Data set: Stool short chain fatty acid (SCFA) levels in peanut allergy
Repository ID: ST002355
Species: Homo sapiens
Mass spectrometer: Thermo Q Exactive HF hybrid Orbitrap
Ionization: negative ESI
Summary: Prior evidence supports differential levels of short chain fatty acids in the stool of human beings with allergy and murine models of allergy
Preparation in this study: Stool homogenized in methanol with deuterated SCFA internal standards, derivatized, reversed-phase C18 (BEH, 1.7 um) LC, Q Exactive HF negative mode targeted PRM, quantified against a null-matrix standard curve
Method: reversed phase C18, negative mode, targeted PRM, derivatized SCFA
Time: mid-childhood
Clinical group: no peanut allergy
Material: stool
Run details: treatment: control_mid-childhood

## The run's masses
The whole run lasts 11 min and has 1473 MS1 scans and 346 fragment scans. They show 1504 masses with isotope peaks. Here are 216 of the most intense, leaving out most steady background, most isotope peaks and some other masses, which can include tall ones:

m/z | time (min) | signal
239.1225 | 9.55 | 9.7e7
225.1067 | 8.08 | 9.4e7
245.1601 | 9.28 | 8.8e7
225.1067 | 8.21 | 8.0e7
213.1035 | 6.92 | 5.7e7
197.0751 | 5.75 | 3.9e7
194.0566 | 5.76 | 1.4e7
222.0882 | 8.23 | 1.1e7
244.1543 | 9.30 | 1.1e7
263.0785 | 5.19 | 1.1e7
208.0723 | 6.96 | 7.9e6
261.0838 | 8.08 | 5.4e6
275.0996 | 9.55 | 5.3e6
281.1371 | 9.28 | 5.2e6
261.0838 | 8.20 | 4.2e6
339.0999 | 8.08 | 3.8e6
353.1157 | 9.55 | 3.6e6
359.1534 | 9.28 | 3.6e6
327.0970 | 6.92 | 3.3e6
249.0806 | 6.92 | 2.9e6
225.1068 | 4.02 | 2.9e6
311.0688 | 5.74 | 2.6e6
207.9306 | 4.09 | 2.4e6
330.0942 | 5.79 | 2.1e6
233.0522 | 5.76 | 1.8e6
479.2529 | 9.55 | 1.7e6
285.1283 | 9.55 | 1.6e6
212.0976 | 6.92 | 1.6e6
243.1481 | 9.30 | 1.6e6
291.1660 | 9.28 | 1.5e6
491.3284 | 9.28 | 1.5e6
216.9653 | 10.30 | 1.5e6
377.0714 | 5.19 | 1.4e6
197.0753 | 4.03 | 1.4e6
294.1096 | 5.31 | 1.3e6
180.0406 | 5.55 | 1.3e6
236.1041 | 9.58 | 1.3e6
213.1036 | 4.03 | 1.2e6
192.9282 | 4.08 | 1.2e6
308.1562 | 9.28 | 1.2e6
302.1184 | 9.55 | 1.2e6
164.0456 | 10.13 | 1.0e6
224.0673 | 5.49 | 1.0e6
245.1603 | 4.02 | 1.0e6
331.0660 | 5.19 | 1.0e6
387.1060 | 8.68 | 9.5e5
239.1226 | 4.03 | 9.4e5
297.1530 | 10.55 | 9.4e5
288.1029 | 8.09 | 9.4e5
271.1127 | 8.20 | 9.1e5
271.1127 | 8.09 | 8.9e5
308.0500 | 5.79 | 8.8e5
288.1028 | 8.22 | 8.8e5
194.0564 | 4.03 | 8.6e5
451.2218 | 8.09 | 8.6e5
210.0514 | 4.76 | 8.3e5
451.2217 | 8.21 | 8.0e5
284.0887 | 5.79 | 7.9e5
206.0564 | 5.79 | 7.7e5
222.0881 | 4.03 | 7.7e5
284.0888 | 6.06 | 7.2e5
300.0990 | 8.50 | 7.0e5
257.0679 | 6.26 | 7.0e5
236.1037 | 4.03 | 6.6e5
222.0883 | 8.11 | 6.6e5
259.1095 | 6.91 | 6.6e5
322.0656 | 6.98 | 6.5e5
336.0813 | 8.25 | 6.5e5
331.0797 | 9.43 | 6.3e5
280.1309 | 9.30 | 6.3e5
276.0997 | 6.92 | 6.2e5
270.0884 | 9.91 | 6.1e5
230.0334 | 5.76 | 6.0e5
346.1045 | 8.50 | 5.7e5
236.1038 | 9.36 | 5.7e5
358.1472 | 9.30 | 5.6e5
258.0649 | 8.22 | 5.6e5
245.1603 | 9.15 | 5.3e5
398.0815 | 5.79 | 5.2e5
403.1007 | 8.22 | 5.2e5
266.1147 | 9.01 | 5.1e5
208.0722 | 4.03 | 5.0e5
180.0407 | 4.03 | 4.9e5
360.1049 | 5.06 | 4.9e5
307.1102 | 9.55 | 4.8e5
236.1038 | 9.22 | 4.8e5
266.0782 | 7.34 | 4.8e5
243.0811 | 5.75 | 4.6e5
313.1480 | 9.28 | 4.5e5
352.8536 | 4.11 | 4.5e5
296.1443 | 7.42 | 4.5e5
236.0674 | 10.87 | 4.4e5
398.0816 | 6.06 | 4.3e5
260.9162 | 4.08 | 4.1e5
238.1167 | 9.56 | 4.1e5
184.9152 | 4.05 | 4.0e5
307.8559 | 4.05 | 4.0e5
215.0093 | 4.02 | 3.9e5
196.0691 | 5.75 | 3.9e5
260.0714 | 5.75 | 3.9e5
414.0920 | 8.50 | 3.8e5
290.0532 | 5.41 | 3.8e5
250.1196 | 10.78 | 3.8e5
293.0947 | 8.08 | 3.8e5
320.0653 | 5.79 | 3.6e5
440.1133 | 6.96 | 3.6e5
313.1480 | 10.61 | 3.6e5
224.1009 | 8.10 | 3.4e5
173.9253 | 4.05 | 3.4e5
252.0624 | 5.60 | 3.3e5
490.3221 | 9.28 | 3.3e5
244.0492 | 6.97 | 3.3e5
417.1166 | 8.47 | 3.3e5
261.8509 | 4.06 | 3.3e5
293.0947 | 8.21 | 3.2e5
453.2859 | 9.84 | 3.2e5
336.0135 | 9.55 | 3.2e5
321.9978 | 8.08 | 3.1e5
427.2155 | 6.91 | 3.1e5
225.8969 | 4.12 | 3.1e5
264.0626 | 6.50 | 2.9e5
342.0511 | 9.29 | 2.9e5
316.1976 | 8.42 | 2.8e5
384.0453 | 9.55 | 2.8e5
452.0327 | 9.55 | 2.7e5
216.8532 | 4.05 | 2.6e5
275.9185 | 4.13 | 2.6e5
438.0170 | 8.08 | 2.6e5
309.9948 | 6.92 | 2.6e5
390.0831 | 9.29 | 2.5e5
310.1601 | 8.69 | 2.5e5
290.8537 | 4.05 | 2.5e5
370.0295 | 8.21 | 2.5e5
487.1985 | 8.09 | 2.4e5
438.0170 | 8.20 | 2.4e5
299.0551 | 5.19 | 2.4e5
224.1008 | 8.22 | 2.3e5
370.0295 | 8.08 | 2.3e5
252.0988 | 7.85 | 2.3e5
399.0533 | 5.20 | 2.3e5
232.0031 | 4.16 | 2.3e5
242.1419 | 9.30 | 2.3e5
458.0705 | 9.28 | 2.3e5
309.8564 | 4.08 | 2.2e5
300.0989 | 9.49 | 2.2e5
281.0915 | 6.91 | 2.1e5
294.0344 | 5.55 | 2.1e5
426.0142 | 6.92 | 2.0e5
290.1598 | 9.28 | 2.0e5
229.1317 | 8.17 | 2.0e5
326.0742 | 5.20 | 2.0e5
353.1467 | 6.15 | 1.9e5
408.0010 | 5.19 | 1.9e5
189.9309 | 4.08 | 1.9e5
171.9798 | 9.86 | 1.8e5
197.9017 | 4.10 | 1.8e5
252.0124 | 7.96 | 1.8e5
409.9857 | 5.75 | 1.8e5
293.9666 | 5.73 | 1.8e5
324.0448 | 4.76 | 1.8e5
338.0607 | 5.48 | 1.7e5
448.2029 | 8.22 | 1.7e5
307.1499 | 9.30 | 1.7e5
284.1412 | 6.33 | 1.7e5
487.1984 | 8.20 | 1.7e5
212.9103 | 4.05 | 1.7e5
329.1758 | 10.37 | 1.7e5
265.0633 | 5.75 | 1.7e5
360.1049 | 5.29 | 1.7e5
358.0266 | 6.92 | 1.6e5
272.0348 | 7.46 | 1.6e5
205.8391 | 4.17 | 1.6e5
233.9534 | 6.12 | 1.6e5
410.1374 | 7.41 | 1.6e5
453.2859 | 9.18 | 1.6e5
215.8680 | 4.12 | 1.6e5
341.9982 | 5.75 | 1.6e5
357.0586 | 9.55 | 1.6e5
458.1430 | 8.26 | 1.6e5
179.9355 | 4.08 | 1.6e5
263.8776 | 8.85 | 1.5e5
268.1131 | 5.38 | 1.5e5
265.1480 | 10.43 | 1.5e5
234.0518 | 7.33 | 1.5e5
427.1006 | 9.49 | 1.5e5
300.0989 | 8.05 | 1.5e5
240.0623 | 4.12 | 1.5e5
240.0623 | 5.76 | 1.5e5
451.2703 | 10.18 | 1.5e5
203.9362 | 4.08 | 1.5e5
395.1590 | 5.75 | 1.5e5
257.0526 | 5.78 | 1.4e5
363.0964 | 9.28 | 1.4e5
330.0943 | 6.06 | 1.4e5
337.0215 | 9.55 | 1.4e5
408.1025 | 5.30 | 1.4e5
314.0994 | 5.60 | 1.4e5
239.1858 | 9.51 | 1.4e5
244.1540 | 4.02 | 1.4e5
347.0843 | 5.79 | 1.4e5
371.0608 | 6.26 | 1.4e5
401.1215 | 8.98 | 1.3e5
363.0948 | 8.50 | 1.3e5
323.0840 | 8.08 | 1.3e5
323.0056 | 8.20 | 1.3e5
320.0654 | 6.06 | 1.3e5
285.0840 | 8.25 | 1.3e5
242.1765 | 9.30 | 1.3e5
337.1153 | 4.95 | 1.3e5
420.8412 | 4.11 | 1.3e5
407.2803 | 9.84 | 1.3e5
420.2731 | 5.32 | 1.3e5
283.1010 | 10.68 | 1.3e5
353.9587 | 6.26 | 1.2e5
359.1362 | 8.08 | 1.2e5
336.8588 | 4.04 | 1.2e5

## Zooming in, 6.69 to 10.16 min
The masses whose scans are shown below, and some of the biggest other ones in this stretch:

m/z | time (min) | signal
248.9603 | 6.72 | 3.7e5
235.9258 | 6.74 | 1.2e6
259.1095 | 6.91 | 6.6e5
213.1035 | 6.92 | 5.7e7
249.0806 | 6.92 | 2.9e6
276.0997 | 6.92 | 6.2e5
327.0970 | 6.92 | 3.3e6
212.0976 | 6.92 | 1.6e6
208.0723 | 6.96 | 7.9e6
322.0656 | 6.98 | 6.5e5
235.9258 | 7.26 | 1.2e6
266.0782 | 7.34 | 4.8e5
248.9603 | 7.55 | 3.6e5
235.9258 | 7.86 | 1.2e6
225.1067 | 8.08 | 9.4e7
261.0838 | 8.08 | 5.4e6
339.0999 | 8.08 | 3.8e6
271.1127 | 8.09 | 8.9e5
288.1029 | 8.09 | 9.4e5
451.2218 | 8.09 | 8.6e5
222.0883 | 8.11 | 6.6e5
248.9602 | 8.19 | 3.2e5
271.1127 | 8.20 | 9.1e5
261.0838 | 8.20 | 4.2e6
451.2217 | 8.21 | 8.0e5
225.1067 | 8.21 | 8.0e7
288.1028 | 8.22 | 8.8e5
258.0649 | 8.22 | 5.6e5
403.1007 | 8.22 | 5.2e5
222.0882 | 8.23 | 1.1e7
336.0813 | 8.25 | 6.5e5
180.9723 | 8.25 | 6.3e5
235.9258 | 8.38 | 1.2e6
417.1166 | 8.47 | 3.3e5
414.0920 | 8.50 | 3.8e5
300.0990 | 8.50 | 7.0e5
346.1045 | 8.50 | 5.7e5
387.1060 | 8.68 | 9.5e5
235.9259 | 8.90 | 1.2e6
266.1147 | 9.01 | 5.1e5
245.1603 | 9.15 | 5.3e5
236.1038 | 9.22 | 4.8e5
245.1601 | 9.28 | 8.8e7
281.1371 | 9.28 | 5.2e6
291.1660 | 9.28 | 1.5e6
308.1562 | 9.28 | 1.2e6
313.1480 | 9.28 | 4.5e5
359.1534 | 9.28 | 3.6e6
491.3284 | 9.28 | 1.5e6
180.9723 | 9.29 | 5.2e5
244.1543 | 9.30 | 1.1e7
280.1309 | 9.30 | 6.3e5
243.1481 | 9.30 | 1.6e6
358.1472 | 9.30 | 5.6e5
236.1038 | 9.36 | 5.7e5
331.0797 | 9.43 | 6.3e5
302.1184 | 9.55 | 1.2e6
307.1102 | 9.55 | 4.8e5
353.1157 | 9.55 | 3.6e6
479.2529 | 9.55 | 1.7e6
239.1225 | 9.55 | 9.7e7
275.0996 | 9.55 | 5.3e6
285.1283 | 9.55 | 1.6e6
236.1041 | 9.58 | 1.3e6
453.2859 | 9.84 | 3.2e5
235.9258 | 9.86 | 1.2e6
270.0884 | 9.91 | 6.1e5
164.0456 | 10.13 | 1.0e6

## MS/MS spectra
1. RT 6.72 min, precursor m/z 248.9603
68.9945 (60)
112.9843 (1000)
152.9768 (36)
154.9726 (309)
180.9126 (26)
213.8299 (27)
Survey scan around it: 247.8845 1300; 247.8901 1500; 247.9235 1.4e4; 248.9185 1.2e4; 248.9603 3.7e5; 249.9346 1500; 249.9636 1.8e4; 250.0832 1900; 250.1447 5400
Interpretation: Likely inorganic or metal-containing ion.

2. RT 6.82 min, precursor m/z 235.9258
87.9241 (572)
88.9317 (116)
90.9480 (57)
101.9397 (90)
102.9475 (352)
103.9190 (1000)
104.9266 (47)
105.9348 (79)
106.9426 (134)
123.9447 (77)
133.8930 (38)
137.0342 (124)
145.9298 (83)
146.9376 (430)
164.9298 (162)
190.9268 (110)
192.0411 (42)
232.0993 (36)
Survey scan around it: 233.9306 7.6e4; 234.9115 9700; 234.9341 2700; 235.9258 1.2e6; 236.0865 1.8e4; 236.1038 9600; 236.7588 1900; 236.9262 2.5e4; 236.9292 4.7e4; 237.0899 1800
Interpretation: Likely inorganic or metal-containing ion.

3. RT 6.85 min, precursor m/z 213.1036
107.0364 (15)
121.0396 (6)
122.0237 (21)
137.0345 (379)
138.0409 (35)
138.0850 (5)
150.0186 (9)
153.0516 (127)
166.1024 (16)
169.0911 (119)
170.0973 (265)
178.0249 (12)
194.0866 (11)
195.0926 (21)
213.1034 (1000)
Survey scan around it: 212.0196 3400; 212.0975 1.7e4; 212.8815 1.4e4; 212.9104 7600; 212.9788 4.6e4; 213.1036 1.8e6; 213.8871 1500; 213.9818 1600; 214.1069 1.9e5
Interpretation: Precursor loses HNCO to 170.0973.

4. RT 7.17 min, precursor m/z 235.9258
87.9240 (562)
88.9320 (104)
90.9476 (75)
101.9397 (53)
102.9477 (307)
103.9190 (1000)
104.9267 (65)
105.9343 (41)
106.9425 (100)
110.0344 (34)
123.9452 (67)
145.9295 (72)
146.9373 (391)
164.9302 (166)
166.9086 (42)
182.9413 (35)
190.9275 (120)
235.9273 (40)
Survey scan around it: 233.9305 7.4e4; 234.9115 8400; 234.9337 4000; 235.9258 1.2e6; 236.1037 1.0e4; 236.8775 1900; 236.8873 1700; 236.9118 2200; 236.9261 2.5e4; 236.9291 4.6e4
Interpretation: Likely inorganic or metal-containing ion.

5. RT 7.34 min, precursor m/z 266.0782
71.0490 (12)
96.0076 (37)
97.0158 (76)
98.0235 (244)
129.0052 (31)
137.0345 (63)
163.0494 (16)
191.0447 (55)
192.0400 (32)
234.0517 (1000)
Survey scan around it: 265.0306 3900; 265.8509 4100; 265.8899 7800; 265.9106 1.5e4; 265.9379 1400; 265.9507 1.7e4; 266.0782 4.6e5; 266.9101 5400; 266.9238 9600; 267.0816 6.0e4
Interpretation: Tentative formulas, best first: C11H12N3O5-, score 0.44. Precursor loses CH4O to 234.0517.

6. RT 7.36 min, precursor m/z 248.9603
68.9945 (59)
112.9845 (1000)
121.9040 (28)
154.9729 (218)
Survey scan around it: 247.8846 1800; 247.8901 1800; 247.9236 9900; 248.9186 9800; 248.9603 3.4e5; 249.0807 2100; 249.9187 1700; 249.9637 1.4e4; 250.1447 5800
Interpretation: Reads as salt cluster ion (C4H4O8Na3-). This scan alone may not settle the call.

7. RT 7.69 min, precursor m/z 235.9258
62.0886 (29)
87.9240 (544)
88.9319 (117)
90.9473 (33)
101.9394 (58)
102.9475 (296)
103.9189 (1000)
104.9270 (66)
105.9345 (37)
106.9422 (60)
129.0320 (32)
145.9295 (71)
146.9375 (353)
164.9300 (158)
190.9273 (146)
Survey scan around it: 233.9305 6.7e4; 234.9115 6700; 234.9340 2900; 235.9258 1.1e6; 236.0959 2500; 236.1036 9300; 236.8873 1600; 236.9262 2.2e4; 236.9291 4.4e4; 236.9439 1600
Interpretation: Likely inorganic or metal-containing ion.

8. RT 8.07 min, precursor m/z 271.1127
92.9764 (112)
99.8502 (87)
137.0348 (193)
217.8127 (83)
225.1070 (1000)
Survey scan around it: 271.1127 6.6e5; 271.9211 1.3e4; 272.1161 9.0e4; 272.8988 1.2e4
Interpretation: Precursor loses CH2O2 to 225.1070.

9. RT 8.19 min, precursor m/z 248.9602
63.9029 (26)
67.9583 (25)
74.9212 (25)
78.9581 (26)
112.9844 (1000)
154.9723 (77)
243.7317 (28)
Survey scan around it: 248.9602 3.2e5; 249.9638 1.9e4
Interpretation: Likely inorganic or metal-containing ion.

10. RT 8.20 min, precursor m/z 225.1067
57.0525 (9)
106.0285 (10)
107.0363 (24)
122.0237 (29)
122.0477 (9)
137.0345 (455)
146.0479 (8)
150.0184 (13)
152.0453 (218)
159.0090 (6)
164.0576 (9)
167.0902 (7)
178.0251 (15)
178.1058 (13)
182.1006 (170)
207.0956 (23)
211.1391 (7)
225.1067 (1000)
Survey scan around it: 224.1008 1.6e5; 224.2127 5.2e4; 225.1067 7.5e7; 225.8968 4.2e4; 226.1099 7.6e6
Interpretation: Precursor loses HNCO to 182.1006.

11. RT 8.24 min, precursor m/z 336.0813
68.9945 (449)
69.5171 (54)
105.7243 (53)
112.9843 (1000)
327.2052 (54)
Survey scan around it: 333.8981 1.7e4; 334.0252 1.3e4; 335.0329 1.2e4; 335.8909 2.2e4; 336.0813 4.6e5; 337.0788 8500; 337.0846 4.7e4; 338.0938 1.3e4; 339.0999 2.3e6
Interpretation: Likely formula C10H13N3O3 ([M+CF3COO]-, ion C12H13F3N3O5-). This ion alone may not settle the call.
Annotated peaks:
- 112.9843 C2F3O2-
- 68.9945 CF3-

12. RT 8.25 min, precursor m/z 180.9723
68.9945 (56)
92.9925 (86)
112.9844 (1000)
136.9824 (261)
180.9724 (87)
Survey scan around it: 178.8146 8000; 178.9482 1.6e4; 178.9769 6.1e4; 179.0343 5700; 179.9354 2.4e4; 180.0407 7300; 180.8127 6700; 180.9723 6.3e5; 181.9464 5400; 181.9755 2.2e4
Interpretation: Likely inorganic or metal-containing ion.

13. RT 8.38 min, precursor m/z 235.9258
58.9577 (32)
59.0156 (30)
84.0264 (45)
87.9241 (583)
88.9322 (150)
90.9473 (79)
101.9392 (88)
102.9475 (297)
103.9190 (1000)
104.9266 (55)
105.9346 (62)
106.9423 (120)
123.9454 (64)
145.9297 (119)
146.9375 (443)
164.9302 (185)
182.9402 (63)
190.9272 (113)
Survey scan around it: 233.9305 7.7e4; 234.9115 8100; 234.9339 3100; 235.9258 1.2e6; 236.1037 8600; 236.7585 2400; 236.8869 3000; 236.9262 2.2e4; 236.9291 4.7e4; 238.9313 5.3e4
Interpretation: Likely inorganic or metal-containing ion.

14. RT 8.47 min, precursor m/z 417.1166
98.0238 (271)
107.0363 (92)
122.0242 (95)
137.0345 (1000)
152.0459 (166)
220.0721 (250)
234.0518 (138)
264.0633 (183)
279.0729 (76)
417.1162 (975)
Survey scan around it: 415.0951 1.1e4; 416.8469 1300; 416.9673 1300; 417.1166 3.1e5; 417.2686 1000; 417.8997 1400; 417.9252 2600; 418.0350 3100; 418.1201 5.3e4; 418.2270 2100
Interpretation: Not annotated.

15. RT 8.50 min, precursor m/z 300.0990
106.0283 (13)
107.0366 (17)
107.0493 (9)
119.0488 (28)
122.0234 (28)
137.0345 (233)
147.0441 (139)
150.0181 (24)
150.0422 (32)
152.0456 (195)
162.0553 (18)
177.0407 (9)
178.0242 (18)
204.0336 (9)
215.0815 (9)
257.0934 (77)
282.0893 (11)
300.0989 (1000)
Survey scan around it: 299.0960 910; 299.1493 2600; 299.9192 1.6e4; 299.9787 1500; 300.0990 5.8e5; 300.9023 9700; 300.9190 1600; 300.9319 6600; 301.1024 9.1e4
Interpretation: Ion formula probably C15H14N3O4-.
Annotated peaks:
- 300.0989 precursor
- 178.0242 C7H4N3O3-
- 162.0553 C9H8NO2-
- 152.0456 C6H6N3O2-
- 150.0422 C7H6N2O2-•
- 150.0181 C7H4NO3-
- 147.0441 C9H7O2-
- 122.0234 C6H4NO2-

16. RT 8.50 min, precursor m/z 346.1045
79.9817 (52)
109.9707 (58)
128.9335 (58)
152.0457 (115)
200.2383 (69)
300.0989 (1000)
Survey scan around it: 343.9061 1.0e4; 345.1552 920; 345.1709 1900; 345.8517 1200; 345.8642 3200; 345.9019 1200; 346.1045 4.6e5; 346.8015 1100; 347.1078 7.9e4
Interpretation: Comes out with scan 15, and the two masses fit one molecule, C15H15N3O4, as [M-H]- there and [M+HCOO]- here. So this ion is probably C16H16N3O6-.

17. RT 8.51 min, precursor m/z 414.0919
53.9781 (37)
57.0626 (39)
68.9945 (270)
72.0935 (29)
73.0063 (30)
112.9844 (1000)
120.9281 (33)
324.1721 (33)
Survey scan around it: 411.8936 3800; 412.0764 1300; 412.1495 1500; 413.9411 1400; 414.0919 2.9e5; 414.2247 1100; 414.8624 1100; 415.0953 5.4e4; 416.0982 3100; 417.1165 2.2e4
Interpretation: Appears at about the same time as scan 15, and together they fit one molecule, C15H15N3O4, as [M-H]- there and [M+CF3COO]- here. That would make the ion C17H15F3N3O6-.
Annotated peaks:
- 112.9844 C2F3O2-
- 68.9945 CF3-

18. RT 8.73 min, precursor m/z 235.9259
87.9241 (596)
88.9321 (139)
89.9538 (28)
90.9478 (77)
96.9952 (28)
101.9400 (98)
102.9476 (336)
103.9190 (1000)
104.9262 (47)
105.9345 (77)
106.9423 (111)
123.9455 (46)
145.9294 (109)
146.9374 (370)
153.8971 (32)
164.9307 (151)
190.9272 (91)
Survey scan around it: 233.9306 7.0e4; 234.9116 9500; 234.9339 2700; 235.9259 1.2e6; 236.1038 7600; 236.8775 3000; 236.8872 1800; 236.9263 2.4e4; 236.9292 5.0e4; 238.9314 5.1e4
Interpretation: Likely inorganic or metal-containing ion.

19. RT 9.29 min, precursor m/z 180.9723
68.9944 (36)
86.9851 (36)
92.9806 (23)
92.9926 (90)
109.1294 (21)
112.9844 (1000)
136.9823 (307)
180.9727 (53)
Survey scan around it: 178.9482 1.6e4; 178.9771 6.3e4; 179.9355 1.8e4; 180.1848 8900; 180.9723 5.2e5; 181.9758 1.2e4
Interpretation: Likely inorganic or metal-containing ion. This scan alone may not settle the call.

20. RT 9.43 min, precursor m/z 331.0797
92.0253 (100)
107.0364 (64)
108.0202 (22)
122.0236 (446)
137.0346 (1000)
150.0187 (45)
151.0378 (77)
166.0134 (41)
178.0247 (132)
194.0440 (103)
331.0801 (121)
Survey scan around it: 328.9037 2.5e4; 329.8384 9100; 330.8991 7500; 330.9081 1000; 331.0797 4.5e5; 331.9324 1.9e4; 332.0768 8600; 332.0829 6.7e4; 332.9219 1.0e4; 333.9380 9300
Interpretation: Likely 1,3-bis(4-nitroanilino)urea, O=C(NNc1ccc([N+](=O)[O-])cc1)NNc1ccc([N+](=O)[O-])cc1 (C13H12N6O5, [M-H]-).
Possible structures for C13H12N6O5 [M-H]- (probability):
- 1,3-bis(4-nitroanilino)urea, O=C(NNc1ccc([N+](=O)[O-])cc1)NNc1ccc([N+](=O)[O-])cc1, p=0.72
- none of these, p=0.28
Annotated peaks:
- 331.0801 precursor
- 194.0440 C7H6N4O3-•
- 178.0247 C7H4N3O3-
- 166.0134 C7H4NO4-
- 150.0187 C7H4NO3-
- 122.0236 C6H4NO2-
- 107.0364 C4H3N4-
- 92.0253 C4H2N3-

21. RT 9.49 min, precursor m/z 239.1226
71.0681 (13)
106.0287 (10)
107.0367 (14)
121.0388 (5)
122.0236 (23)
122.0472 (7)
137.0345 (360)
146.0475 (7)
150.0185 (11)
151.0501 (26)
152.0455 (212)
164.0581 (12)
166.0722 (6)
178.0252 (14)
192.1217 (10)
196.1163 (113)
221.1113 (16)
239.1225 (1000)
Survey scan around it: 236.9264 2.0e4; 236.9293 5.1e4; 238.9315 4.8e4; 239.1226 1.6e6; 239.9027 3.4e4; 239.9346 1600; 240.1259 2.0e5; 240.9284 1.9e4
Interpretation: Precursor loses HNCO to 196.1163.

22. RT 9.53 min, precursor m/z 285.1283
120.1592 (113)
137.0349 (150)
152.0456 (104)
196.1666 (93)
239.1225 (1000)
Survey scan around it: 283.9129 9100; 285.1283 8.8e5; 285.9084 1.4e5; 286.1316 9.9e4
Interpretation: Precursor loses CH2O2 to 239.1225.

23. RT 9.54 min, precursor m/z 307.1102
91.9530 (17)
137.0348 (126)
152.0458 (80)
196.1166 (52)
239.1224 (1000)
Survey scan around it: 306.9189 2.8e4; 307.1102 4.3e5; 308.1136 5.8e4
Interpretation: No confident match or formula.

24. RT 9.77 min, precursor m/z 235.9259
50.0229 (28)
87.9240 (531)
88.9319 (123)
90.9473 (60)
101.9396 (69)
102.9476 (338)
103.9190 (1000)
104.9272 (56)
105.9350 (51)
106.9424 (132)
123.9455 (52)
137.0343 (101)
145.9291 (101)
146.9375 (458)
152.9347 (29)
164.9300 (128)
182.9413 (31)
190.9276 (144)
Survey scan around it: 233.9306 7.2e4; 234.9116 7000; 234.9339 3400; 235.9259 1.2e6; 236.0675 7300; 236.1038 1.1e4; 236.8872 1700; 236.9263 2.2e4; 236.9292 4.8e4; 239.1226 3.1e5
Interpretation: Likely inorganic or metal-containing ion.

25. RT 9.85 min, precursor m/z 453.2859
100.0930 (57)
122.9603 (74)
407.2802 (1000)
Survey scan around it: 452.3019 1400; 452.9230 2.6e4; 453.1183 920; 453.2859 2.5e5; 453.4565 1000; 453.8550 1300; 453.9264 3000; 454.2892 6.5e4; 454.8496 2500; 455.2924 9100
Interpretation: Ion formula probably C25H41O7-.

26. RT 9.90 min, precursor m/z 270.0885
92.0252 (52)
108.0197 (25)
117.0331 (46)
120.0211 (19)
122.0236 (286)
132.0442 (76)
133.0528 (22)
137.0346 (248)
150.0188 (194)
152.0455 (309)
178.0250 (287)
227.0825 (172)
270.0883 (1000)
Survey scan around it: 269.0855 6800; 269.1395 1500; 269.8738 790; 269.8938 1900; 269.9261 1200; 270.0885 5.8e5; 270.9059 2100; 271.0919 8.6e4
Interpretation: Likely N'-(4-nitrophenyl)-2-phenylacetohydrazide, O=C(Cc1ccccc1)NNc1ccc([N+](=O)[O-])cc1 (C14H13N3O3, [M-H]-).
Possible structures for C14H13N3O3 [M-H]- (probability):
- N'-(4-nitrophenyl)-2-phenylacetohydrazide, O=C(Cc1ccccc1)NNc1ccc([N+](=O)[O-])cc1, p=0.74
- none of these, p=0.26
Annotated peaks:
- 270.0883 precursor
- 227.0825 C13H11N2O2-
- 178.0250 C7H4N3O3-
- 152.0455 C6H6N3O2-
- 150.0188 C7H4NO3-
- 132.0442 C8H6NO-
- 122.0236 C6H4NO2-
- 108.0197 C4H2N3O-
- 92.0252 C4H2N3-

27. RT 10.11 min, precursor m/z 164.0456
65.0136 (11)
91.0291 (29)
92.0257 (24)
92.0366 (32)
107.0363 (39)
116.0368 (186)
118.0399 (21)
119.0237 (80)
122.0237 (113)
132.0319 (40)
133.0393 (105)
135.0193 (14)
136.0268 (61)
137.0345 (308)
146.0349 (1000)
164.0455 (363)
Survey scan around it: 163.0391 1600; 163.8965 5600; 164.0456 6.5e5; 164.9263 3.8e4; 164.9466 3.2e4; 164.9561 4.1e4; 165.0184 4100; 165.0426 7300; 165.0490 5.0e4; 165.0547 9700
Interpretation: Ion formula probably C7H6N3O2-.
Annotated peaks:
- 164.0455 precursor
- 146.0349 C7H4N3O-
- 122.0237 C6H4NO2-

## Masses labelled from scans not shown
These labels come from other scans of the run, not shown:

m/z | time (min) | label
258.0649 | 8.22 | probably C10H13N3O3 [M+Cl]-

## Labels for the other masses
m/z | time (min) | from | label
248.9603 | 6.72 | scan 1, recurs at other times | probably an inorganic or metal-containing ion (perhaps background, or a peak's tail)
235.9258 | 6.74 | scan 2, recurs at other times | probably an inorganic or metal-containing ion (perhaps background, or a peak's tail)
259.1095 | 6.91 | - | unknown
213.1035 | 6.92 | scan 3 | unknown
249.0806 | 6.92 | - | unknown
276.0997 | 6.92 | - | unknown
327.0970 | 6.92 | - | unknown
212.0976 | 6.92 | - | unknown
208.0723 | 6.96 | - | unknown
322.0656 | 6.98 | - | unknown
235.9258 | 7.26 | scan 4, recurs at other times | probably an inorganic or metal-containing ion (perhaps background, or a peak's tail)
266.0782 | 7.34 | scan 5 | unknown
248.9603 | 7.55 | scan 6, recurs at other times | probably a salt cluster ion (perhaps background, or a peak's tail)
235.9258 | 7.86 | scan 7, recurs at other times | probably an inorganic or metal-containing ion (perhaps background, or a peak's tail)
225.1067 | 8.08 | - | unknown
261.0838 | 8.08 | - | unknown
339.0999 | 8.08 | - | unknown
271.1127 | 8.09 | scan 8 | unknown
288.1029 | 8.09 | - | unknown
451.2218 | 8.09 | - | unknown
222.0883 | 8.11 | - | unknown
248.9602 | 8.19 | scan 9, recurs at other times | probably an inorganic or metal-containing ion (perhaps background, or a peak's tail)
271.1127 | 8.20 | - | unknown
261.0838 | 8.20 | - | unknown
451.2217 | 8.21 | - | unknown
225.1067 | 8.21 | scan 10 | unknown
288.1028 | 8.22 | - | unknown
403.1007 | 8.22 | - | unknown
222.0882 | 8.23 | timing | probably [M-H]- of the molecule that gives 336.0813 (C10H13N3O3)
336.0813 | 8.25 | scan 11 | probably C10H13N3O3 [M+CF3COO]-
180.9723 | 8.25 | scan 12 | probably an inorganic or metal-containing ion
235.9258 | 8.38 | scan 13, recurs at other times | probably an inorganic or metal-containing ion (perhaps background, or a peak's tail)
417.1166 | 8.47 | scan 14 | unknown
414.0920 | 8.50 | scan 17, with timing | probably [M+CF3COO]- of the molecule that gives 300.0990 (tentatively C15H15N3O4)
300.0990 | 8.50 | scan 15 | tentatively C15H14N3O4-, which with 346.1045 and 414.0920 fits [M-H]- of C15H15N3O4
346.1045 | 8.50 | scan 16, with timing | probably [M+HCOO]- of the molecule that gives 300.0990 (tentatively C15H15N3O4)
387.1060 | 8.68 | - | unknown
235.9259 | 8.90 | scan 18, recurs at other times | probably an inorganic or metal-containing ion (perhaps background, or a peak's tail)
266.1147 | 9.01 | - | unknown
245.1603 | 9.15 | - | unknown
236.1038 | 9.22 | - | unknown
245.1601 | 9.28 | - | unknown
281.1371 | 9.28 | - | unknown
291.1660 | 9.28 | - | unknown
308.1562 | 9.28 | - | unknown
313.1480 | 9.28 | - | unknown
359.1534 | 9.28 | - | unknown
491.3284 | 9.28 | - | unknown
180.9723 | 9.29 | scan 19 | probably an inorganic or metal-containing ion
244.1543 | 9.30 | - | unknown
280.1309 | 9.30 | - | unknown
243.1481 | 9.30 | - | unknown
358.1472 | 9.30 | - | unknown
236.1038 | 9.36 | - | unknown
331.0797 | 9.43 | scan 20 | likely 1,3-bis(4-nitroanilino)urea, C13H12N6O5 [M-H]-
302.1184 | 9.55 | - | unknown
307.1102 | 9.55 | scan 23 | unknown
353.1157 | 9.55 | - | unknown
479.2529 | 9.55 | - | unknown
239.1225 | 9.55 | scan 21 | unknown
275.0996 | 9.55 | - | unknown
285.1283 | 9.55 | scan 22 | unknown
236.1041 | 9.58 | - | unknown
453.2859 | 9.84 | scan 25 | tentatively C25H41O7-
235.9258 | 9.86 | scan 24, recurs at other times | probably an inorganic or metal-containing ion (perhaps background, or a peak's tail)
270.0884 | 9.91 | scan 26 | likely N'-(4-nitrophenyl)-2-phenylacetohydrazide, C14H13N3O3 [M-H]-
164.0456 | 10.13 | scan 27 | tentatively C7H6N3O2-

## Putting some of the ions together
- At 8.25 min, 2 masses probably come from one molecule, C10H13N3O3: 336.0813 [M+CF3COO]- and 222.0882 [M-H]-.
- At 8.50 min, 3 masses probably come from one molecule, C15H15N3O4: 300.0990 [M-H]-, 346.1045 [M+HCOO]- and 414.0920 [M+CF3COO]-.